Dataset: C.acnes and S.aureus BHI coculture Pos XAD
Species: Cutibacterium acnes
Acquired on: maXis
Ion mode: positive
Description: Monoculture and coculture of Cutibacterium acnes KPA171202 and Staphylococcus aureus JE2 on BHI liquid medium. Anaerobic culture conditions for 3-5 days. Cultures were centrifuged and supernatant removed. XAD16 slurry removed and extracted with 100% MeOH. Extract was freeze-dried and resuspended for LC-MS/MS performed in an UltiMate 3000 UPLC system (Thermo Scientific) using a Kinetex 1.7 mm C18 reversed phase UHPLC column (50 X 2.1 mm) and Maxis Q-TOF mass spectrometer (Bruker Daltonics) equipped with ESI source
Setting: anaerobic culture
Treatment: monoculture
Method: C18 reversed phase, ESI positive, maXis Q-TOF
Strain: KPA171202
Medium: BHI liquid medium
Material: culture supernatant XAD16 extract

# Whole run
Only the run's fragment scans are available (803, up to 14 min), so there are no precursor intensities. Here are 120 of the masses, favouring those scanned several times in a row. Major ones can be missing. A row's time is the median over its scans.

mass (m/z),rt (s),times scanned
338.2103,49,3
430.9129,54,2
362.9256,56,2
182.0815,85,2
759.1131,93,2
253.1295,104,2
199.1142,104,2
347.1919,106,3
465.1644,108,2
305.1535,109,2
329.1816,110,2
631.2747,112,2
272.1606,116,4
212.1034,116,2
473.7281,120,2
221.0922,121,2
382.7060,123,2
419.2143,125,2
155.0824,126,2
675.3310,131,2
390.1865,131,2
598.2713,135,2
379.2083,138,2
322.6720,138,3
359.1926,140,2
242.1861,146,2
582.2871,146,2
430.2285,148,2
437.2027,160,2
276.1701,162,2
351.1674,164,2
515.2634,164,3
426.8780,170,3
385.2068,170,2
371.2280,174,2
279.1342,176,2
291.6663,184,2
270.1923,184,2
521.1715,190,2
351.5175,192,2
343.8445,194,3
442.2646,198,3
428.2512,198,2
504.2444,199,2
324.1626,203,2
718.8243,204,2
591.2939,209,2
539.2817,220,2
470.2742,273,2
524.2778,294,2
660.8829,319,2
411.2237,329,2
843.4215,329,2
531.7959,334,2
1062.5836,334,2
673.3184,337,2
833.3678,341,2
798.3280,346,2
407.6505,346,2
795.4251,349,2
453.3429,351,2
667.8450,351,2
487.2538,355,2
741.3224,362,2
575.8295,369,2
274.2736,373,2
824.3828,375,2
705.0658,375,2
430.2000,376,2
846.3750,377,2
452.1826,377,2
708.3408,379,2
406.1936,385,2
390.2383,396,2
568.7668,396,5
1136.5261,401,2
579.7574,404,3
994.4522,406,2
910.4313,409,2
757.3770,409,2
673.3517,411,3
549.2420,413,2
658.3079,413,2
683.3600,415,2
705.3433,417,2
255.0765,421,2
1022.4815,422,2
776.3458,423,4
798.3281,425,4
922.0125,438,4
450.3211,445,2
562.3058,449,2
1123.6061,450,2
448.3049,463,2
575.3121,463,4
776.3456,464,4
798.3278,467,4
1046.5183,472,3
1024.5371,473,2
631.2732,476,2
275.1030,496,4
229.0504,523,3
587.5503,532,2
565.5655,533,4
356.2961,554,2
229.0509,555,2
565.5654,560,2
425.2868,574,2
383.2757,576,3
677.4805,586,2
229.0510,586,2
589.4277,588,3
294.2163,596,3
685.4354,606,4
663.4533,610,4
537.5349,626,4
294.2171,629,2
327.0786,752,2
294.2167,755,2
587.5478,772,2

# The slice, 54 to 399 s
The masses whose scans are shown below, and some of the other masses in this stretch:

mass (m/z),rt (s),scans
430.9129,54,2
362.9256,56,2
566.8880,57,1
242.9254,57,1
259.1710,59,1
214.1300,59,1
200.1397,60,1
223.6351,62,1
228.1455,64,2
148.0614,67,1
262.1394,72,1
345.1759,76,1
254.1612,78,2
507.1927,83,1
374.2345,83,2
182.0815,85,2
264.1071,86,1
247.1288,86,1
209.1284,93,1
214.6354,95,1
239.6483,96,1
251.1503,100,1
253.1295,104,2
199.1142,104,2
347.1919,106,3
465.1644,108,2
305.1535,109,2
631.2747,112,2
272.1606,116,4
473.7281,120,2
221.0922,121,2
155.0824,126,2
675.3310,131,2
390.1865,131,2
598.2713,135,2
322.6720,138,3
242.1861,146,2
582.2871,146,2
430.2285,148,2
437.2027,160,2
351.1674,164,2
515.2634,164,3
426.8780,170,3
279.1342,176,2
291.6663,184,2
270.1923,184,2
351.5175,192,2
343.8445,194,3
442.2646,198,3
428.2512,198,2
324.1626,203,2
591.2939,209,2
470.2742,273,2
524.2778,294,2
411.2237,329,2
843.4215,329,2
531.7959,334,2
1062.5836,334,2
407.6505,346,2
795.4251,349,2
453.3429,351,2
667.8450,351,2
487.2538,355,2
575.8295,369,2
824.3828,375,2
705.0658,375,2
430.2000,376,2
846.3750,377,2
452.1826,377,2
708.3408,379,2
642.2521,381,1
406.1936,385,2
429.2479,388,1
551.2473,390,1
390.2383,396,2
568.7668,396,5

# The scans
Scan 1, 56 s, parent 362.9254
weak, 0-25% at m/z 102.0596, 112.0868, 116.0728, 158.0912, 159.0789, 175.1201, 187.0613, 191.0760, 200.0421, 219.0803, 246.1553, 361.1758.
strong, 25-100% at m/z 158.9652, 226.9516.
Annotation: Reads as salt cluster ion.

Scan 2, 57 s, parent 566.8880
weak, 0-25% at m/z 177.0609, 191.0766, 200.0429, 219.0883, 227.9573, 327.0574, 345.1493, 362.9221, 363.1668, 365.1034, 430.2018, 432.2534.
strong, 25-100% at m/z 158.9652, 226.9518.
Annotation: Reads as salt cluster ion. This scan alone may not settle the call.

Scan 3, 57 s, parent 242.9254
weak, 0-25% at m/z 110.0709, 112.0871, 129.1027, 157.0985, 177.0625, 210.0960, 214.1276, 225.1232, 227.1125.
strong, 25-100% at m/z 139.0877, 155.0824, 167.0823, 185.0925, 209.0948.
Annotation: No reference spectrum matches. No confident formula.

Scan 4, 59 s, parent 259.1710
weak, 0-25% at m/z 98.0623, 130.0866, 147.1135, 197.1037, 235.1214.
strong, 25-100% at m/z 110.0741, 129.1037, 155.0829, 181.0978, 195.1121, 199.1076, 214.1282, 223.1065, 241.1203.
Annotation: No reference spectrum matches. No confident formula.

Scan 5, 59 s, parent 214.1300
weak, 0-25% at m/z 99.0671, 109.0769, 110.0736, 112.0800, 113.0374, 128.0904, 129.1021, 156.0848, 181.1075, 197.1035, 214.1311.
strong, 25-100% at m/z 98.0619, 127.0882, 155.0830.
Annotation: Ion formula probably C8H16N5O2+. This spectrum alone may not be enough to confirm it.

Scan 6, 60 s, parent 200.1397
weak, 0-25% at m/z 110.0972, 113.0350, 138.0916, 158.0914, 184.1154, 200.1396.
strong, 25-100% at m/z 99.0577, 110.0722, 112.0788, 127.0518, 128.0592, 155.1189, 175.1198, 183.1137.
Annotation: Ion formula probably C9H18N3O2+. This spectrum alone may not be enough to confirm it.

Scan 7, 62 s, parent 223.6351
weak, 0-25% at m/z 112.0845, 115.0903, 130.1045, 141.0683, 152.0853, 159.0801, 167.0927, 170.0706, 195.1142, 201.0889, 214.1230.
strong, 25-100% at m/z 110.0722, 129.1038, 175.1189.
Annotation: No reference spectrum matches. No confident formula.

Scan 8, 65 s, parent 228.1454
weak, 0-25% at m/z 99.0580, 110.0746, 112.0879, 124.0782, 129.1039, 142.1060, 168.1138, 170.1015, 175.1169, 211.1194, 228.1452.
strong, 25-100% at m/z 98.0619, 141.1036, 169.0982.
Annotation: Ion formula probably C9H18N5O2+. This spectrum alone may not be enough to confirm it.

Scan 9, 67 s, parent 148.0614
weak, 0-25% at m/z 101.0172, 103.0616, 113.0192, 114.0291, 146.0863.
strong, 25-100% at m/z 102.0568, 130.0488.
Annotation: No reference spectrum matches. No confident formula. Mass differences fit CH2O2 to 102.0568.

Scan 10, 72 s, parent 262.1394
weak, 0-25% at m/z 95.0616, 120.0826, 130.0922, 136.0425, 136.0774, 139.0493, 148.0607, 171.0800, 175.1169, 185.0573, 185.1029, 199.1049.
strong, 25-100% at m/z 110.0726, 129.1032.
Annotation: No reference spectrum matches. No confident formula.

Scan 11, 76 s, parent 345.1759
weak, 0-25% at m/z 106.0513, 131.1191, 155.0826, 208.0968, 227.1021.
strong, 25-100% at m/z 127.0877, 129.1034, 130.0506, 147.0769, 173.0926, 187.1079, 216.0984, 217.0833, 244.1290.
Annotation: Ion C14H25N4O6+, likely [M+H]+ of C14H24N4O6; structure open.
Peaks:
- m/z 106.0513 C6H6N2+•
- m/z 147.0769 C5H11N2O3+
- m/z 187.1079 C8H15N2O3+
- m/z 208.0968 C11H14NO3+
- m/z 217.0833 C11H11N3O2+•
- m/z 227.1021 C10H15N2O4+
- m/z 244.1290 C10H18N3O4+

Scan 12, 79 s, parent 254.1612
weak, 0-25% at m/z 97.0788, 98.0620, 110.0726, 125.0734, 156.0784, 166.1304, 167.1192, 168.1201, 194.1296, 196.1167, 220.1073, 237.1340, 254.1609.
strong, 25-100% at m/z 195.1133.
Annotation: [M+H]+ of C11H19N5O2; a weak lead is Verpacamide A, NC(N)=NCCCC1NC(=O)C2CCCN2C1=O or something close to it. Likely class: Carboxylic acids and derivatives. This scan alone may not settle the call.
Peaks:
- m/z 195.1133 C10H15N2O2+ loss of CH5N3
- m/z 254.1609 C11H20N5O2+ (precursor)

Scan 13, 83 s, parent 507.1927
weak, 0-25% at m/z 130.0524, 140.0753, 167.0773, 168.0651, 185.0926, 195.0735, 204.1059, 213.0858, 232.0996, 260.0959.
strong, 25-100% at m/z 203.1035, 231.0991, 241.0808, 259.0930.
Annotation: Ion C19H31N4O12+, likely [M+H]+ of C19H30N4O12; structure open.
Peaks:
- m/z 168.0651 C8H10NO3+
- m/z 185.0926 C8H13N2O3+
- m/z 203.1035 C11H13N3O+•
- m/z 213.0858 C9H13N2O4+
- m/z 231.0991 C12H13N3O2+•
- m/z 241.0808 C10H13N2O5+
- m/z 259.0930 C10H15N2O6+
Possible structures for C19H30N4O12 [M+H]+ (probability):
- 13% CC(O)C(N)C(=O)NC(CCC(=O)O)C(=O)NC(CCC(=O)O)C(=O)NC(CCC(=O)O)C(=O)O (in silico)
- 87% other

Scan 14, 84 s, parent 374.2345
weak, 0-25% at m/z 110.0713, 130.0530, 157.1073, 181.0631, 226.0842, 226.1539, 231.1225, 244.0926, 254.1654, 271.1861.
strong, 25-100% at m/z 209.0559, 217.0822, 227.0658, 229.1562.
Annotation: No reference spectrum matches. No confident formula. Low-mass fragments fit 157.1073 C6H13N4O+.

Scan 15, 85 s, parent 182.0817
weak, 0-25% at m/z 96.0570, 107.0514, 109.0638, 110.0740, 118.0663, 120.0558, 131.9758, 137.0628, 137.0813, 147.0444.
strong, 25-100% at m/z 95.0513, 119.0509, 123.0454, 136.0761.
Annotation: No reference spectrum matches. No confident formula. Mass differences fit CH2O2 to 136.0761. Low-mass fragments fit 136.0761 C8H10NO+. Often a marker: 136.0761 (tyrosine immonium); isomers are possible.

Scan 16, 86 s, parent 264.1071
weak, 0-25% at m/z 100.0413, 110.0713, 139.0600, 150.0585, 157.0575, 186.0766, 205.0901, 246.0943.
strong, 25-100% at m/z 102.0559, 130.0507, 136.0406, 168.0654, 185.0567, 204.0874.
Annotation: The ion is C10H18NO7+. This scan alone may not settle the call.

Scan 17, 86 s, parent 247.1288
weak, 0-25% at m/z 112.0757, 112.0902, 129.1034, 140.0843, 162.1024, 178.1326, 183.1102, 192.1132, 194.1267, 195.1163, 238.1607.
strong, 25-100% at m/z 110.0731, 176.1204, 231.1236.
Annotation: Ion formula probably C10H19N2O5+. This scan alone may not settle the call. Some main peaks are unassigned, so the spectrum may be mixed.

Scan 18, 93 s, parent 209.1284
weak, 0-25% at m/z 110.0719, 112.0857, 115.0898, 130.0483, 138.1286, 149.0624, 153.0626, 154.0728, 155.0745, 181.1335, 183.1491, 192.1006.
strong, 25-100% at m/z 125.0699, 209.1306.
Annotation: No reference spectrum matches. No confident formula. Mass differences fit NH3 to 192.1006, CO to 181.1335.

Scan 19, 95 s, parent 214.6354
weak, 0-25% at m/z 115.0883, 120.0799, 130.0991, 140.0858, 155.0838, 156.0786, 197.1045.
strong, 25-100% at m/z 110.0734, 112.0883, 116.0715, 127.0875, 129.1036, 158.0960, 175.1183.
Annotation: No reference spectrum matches. No confident formula.

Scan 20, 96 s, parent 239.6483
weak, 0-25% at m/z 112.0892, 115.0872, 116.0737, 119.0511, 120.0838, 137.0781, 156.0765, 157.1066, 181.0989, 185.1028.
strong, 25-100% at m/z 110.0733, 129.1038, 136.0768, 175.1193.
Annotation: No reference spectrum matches. No confident formula.

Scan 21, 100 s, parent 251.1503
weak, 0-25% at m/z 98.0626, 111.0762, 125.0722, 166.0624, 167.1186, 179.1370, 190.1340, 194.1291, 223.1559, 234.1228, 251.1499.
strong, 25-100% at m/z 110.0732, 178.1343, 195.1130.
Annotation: Ion C12H19N4O2+, likely [M+H]+ of C12H18N4O2; structure open. Likely class: Carboxylic acids and derivatives.
Peaks:
- m/z 194.1291 C10H16N3O+ loss of C2H3NO
- m/z 195.1130 C10H15N2O2+ loss of C2H4N2
- m/z 223.1559 C11H19N4O+ loss of CO
- m/z 234.1228 C12H16N3O2+ loss of NH3
- m/z 251.1499 C12H19N4O2+ (precursor)
Possible structures for C12H18N4O2 [M+H]+ (probability):
- 37% Cyclo(histidyl-leucyl), CC(C)CC1NC(=O)C(Cc2cnc[nH]2)NC1=O
- 63% other

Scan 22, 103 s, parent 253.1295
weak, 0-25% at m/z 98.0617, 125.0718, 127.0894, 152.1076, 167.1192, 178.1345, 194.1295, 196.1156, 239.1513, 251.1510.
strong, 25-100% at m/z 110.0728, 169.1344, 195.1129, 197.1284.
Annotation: Ion formula probably C11H17N4O3+. This spectrum alone may not be enough to confirm it.
Peaks:
- m/z 195.1129 C10H15N2O2+ loss of CH2N2O
- m/z 197.1284 C10H17N2O2+ loss of CN2O
Possible structures for C11H16N4O3 [M+H]+ (probability):
- 9% Histidylproline, NC(Cc1c[nH]cn1)C(=O)N1CCCC1C(=O)O
- 3% Pro-His, O=C(O)C(Cc1cnc[nH]1)NC(=O)C1CCCN1
- 88% other

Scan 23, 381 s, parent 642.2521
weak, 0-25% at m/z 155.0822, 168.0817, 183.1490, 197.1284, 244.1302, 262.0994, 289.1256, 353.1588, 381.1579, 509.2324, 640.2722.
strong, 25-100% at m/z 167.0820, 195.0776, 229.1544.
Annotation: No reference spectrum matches. No confident formula.

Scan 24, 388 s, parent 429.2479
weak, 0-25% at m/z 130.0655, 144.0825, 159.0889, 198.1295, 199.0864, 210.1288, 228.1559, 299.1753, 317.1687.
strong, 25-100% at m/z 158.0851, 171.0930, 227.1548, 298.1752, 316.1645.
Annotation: Ion C23H33N4O4+, likely [M+H]+ of C23H32N4O4; structure open.
Peaks:
- m/z 130.0655 C9H8N+
- m/z 199.0864 C12H11N2O+
- m/z 227.1548 C15H19N2+
- m/z 298.1752 C14H24N3O4+
- m/z 299.1753 C18H23N2O2+
- m/z 316.1645 C17H22N3O3+

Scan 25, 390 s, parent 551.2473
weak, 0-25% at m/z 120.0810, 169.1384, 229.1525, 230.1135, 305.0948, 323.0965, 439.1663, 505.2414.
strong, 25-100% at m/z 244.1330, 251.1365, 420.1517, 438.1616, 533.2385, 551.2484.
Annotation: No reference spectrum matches. No confident formula. Mass differences fit H2O to 533.2385, CH2O2 to 505.2414. Low-mass fragments fit 120.0810 C8H10N+. Often a marker: 120.0810 (phenylalanine immonium); isomers are possible.

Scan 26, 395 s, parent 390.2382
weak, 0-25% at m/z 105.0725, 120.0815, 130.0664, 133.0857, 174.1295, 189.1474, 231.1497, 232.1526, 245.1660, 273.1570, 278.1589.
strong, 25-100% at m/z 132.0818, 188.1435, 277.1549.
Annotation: Ion formula probably C21H32N3O4+.
Peaks:
- m/z 188.1435 C13H18N+
- m/z 231.1497 C14H19N2O+
- m/z 277.1549 C15H21N2O3+

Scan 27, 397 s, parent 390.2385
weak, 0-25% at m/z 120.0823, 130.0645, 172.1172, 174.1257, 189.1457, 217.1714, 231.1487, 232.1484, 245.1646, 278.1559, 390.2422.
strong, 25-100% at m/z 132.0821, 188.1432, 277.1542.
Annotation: Ion formula probably C21H32N3O4+.
Peaks:
- m/z 130.0645 C9H8N+
- m/z 188.1432 C13H18N+
- m/z 231.1487 C14H19N2O+
- m/z 245.1646 C15H21N2O+
- m/z 277.1542 C15H21N2O3+

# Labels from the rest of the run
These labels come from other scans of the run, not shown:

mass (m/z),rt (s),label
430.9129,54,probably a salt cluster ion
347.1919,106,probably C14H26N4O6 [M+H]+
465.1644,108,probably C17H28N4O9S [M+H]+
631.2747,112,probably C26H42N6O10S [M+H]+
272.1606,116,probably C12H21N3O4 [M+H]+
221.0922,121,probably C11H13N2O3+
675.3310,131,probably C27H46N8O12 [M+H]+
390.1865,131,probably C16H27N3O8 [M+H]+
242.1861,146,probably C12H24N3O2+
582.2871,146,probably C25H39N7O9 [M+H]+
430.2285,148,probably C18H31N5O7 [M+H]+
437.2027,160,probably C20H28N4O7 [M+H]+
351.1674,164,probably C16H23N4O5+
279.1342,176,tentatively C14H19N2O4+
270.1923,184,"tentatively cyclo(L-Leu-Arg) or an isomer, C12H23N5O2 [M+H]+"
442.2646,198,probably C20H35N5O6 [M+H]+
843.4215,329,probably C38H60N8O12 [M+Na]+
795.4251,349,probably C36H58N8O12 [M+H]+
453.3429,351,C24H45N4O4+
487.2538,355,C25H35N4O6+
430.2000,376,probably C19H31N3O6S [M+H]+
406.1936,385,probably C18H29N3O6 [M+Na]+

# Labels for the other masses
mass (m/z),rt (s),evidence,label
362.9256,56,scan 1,probably a salt cluster ion
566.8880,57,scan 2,probably a salt cluster ion
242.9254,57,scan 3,unknown
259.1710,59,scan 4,unknown
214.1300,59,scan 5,tentatively C8H16N5O2+
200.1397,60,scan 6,tentatively C9H18N3O2+
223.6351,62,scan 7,unknown
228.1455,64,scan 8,tentatively C9H18N5O2+
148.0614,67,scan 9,unknown
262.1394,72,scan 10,unknown
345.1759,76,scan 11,probably C14H24N4O6 [M+H]+
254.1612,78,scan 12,"tentatively Verpacamide A or an isomer, C11H19N5O2 [M+H]+"
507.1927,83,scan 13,probably C19H30N4O12 [M+H]+
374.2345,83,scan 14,unknown
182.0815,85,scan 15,unknown
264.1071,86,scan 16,probably C10H18NO7+
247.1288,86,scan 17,tentatively C10H19N2O5+ (the spectrum may be mixed)
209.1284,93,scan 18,unknown
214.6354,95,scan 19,unknown
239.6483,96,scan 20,unknown
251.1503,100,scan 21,probably C12H18N4O2 [M+H]+
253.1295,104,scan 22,tentatively C11H17N4O3+
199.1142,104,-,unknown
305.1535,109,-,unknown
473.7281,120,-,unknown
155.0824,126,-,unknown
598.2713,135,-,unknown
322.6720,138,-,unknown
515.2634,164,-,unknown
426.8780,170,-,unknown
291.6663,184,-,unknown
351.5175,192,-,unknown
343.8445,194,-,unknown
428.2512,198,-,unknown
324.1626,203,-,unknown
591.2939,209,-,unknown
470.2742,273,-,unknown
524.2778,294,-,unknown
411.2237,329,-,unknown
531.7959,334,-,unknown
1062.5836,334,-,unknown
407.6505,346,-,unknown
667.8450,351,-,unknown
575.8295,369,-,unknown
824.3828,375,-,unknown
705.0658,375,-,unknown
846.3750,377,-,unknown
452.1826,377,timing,probably [M+Na]+ of the molecule that gives 430.2000 (C19H31N3O6S)
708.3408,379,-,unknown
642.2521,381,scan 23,unknown
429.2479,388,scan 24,probably C23H32N4O4 [M+H]+
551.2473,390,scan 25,unknown
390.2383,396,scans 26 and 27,tentatively C21H32N3O4+
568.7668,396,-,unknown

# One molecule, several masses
- At 376 s, 2 masses probably come from one molecule, C19H31N3O6S: 430.2000 [M+H]+ and 452.1826 [M+Na]+.